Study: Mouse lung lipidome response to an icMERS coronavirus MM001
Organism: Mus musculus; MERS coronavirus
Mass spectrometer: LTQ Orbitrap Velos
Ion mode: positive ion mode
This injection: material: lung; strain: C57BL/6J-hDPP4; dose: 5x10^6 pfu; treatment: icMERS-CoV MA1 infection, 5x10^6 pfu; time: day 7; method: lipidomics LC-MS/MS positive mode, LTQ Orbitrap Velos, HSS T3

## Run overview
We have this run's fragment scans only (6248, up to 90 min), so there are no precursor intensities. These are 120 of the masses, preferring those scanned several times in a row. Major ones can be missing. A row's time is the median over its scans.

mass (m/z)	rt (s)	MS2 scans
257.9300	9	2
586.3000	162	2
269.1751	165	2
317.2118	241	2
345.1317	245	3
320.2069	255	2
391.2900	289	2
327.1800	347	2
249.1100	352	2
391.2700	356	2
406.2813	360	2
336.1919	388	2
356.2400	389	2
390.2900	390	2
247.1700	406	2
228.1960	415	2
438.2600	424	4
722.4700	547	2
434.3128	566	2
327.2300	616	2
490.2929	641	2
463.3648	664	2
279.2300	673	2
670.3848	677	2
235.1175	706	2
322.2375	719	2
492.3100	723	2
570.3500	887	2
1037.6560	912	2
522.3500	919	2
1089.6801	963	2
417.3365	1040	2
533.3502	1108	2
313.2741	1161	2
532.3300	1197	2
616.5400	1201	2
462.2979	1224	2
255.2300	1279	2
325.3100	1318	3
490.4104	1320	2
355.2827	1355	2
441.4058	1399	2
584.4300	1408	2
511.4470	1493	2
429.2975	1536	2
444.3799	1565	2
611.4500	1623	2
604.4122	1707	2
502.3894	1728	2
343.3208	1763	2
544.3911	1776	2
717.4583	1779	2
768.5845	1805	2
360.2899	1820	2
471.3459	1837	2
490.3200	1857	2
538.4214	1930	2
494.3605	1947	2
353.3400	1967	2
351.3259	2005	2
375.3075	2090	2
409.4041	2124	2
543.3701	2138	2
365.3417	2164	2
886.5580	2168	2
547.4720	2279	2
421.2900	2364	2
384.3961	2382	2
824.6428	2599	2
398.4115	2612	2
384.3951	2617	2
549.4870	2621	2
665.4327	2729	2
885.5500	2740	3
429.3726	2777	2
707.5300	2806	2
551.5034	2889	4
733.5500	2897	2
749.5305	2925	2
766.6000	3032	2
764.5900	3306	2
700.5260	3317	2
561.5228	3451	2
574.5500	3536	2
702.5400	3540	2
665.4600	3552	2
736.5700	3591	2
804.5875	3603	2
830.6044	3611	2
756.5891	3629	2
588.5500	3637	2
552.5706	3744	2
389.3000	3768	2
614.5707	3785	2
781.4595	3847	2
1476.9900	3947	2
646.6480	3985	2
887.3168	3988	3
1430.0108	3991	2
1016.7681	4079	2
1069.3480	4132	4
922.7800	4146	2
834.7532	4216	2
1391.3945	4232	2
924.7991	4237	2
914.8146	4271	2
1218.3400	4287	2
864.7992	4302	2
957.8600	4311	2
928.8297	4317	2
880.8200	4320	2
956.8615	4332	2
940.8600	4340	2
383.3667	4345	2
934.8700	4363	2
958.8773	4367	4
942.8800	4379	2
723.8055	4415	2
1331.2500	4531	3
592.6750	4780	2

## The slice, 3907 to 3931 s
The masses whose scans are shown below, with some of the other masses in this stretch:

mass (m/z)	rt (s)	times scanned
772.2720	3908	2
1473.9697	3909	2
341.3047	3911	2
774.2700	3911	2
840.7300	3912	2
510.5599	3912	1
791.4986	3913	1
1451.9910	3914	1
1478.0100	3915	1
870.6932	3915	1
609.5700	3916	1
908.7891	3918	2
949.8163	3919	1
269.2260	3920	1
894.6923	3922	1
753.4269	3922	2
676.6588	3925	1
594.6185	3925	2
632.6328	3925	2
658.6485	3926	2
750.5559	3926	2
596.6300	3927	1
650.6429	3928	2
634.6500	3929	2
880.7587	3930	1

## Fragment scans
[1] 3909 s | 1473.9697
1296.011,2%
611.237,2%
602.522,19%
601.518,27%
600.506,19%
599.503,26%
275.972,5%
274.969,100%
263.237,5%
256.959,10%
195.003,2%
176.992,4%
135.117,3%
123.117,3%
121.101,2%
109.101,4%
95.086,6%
Probably CL 72:7, C81H144O17P2, as [M+Na]+. Estimated probability 0.71.
Assigned peaks: 95.086 C7H11+; 256.959 C3H8NaO8P2+; 263.237 C18H31O+

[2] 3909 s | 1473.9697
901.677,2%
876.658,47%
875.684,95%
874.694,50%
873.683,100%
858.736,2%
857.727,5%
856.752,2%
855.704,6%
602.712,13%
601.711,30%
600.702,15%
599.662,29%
The ion is C81H144NaO17P2+. This scan alone may not settle the call. Much of the strong signal is not assigned to this ion.

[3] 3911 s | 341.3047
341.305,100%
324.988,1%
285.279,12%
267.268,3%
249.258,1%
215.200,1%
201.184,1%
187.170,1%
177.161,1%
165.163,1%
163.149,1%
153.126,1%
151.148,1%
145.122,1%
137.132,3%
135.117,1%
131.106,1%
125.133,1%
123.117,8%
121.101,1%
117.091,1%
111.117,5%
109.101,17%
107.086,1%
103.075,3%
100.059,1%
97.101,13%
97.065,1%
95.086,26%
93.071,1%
Probably MG 18:0, C21H42O4, as [M+H-H2O]+. Estimated probability 0.83.
Assigned peaks: 95.086 C7H11+; 97.101 C7H13+; 103.075 C5H11O2+; 109.101 C8H13+; 111.117 C8H15+; 117.091 C6H13O2+; 123.117 C9H15+; 125.133 C9H17+; 137.132 C10H17+; 151.148 C11H19+; 201.184 C12H25O2+; 249.258 C18H33+; 267.268 C18H35O+; 285.279 C18H37O2+; 341.305 C21H41O3+ (precursor)

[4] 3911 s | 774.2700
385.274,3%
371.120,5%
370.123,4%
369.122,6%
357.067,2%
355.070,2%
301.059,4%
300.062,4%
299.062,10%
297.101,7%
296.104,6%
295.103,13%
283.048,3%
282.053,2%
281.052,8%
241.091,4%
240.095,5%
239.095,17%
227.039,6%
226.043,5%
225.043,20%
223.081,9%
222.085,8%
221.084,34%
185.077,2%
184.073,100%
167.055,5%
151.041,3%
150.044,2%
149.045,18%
Likely siloxane background ion. Estimated probability 0.95.

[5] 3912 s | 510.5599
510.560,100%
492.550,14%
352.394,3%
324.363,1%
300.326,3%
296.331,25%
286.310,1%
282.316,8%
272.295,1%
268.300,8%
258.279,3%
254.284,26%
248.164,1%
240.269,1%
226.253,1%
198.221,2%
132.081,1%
C34H72NO+; most likely C34H71NO as [M+H]+. No structure assigned. Estimated probability 0.96. Class: Organonitrogen compounds.
Assigned peaks: 198.221 C13H28N+; 254.284 C17H36N+; 258.279 C16H36NO+; 268.300 C18H38N+; 282.316 C19H40N+; 296.331 C20H42N+; 300.326 C19H42NO+; 352.394 C24H50N+; 492.550 C34H70N+; 510.560 C34H72NO+ (precursor)

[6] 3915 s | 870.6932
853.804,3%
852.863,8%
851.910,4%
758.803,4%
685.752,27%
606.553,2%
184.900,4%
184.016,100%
C50H97NO8P+; most likely C50H96NO8P as [M+H]+. No structure assigned. This scan alone may not settle the call. Estimated probability 0.88.
Assigned peaks: 184.016 C7H7NO3P+

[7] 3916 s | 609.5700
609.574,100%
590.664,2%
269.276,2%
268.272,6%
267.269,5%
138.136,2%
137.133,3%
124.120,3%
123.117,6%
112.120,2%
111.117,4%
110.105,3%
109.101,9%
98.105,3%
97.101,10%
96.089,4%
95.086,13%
By mass alone: 137.133 C10H17+, 123.117 C9H15+, 111.117 C8H15+, 109.101 C8H13+, 97.101 C7H13+, 95.086 C7H11+. Tentative formulas, best first: C41H73N2O+, score 0.12. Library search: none.

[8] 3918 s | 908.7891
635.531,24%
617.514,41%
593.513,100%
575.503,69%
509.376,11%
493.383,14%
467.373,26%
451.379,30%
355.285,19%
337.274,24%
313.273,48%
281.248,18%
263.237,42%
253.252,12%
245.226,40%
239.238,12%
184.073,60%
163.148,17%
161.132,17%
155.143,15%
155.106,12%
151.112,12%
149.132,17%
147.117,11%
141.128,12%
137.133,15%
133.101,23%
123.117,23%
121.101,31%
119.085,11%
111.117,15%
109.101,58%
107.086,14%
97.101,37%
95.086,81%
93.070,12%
By mass alone: 163.148 C12H19+, 161.132 C12H17+, 149.132 C11H17+, 147.117 C11H15+, 141.128 C9H17O+, 137.133 C10H17+, 133.101 C10H13+, 123.117 C9H15+, 121.101 C9H13+, 111.117 C8H15+, 109.101 C8H13+, 107.086 C8H11+, 97.101 C7H13+, 95.086 C7H11+, 93.070 C7H9+. Formula: undetermined. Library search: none.

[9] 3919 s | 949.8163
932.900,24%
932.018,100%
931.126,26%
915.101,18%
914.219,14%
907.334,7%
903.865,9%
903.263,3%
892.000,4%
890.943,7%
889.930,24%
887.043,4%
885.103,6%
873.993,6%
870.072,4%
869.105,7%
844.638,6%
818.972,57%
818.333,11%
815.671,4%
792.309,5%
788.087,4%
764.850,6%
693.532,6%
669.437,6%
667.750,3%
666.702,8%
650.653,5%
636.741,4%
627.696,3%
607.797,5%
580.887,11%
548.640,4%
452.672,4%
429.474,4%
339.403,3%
Best ion formula, uncertain: C62H109O6+. This scan alone may not settle the call. Much of the strong signal is not assigned to this ion.

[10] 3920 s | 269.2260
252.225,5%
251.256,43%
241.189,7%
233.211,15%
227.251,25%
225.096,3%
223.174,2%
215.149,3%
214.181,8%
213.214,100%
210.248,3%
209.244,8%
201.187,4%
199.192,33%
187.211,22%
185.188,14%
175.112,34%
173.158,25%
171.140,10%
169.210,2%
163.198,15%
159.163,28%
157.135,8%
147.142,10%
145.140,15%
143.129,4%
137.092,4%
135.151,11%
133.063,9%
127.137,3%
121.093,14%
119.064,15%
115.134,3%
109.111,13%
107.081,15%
Formula: undetermined. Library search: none.

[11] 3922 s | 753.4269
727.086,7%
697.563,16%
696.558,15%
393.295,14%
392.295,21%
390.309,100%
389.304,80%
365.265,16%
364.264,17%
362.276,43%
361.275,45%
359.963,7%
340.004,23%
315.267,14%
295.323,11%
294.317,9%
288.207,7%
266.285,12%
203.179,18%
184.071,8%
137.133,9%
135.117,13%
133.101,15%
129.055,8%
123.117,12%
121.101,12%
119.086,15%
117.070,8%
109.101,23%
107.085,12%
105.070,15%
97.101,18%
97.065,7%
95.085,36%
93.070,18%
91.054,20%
Best ion formula, uncertain: C36H65O16+. Estimated probability 0.64.
Assigned peaks: 91.054 C7H7+; 93.070 C7H9+; 95.085 C7H11+; 97.065 C6H9O+; 97.101 C7H13+; 105.070 C8H9+; 107.085 C8H11+; 109.101 C8H13+; 117.070 C9H9+; 119.086 C9H11+; 121.101 C9H13+; 123.117 C9H15+; 129.055 C6H9O3+; 133.101 C10H13+; 135.117 C10H15+; 137.133 C10H17+; 203.179 C15H23+; 315.267 C22H35O+; 340.004 C13H8O11+•; 361.275 C23H37O3+; 364.264 C22H36O4+•; 389.304 C25H41O3+; 392.295 C24H40O4+•
Chance of each structure for C36H64O16 [M+H]+: Emmyguyacin A, CCCCCC(CCCCCCCCCCCCCCCC(=O)OC1C(O)C(CO)OC(OC2OC(CO)C(O)C(O)C2O)C1O)OC(=O)C(=O)O 39%; other 61%

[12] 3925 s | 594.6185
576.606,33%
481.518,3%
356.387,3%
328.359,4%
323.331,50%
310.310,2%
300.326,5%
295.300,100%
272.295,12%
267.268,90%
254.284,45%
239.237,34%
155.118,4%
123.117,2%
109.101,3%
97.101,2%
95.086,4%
Level 4: C39H79NO2 | [M+H]+.
Assigned peaks: 239.237 C16H31O+; 254.284 C17H36N+; 267.268 C18H35O+; 272.295 C17H38NO+; 295.300 C20H39O+; 300.326 C19H42NO+; 323.331 C22H43O+; 328.359 C21H46NO+; 576.606 C39H78NO+

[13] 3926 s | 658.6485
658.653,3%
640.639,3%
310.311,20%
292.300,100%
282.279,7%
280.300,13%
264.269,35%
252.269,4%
ceramide; Cer 44:2;O2; C44H85NO3; [M+H-H2O]+.
Assigned peaks: 252.269 C17H34N+; 264.269 C18H34N+; 280.300 C19H38N+; 282.279 C18H36NO+; 292.300 C20H38N+; 310.311 C20H40NO+; 658.653 C44H84NO2+ (precursor)

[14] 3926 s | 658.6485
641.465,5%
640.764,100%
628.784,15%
The ion is C44H84NO2+. This scan alone may not settle the call. Much of the strong signal is not assigned to this ion.

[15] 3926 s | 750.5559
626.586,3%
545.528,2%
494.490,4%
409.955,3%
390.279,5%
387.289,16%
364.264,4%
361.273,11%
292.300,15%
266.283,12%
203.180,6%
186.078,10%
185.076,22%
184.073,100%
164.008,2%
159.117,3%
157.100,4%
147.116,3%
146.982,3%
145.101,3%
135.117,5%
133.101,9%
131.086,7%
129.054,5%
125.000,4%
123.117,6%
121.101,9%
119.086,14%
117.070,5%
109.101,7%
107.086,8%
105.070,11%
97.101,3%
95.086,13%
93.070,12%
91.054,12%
By mass alone: 133.101 C10H13+, 131.086 C10H11+, 123.117 C9H15+, 121.101 C9H13+, 119.086 C9H11+, 117.070 C9H9+, 109.101 C8H13+, 107.086 C8H11+, 105.070 C8H9+, 95.086 C7H11+, 93.070 C7H9+, 91.054 C7H7+. Formula: undetermined. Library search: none.

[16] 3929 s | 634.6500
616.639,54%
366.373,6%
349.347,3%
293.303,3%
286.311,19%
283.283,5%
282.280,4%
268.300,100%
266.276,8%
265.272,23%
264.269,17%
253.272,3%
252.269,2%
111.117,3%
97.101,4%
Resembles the [M+H-H2O]+ spectrum of Cer 42:2;O2 (m/z 630.6184); the precursor differs by +H4. Ion formula C42H84NO2+. Likely change: four more hydrogens. The scaffold is a hypothesis.
Assigned peaks: 252.269 C17H34N+; 264.269 C18H34N+; 268.300 C18H38N+; 282.280 C18H36NO+; 286.311 C18H40NO+; 616.639 C42H82NO+

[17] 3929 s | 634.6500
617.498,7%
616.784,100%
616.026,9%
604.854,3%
Best ion formula, uncertain: C42H84NO2+. Much of the strong signal is not assigned to this ion.

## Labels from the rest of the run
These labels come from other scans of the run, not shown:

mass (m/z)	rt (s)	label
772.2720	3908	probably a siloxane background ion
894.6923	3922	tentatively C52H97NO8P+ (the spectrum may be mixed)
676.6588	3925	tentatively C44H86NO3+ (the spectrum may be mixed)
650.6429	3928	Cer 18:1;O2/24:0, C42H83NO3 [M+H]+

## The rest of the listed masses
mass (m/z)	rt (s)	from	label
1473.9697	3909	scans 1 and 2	likely CL 72:7, C81H144O17P2 [M+Na]+
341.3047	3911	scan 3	likely MG 18:0, C21H42O4 [M+H-H2O]+
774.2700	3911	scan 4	probably a siloxane background ion
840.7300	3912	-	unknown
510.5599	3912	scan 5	probably C34H71NO [M+H]+
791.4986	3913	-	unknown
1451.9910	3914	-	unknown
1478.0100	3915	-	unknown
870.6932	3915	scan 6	probably C50H96NO8P [M+H]+
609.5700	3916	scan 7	unknown
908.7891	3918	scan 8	unknown
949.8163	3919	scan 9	tentatively C62H109O6+ (the spectrum may be mixed)
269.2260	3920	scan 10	unknown
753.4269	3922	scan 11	tentatively C36H65O16+
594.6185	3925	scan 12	probably C39H79NO2 [M+H]+
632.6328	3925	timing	probably [M+H-H2O]+ of the molecule that gives 650.6429 (Cer 18:1;O2/24:0)
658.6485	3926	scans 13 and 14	Cer 44:2;O2, C44H85NO3 [M+H-H2O]+
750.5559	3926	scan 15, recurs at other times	unknown (perhaps background, or a peak's tail)
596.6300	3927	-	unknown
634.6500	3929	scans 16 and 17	C42H84NO2+
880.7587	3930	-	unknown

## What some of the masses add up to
- At 3928 s, 2 masses probably come from one molecule, Cer 18:1;O2/24:0 (C42H83NO3): 650.6429 [M+H]+ and 632.6328 [M+H-H2O]+.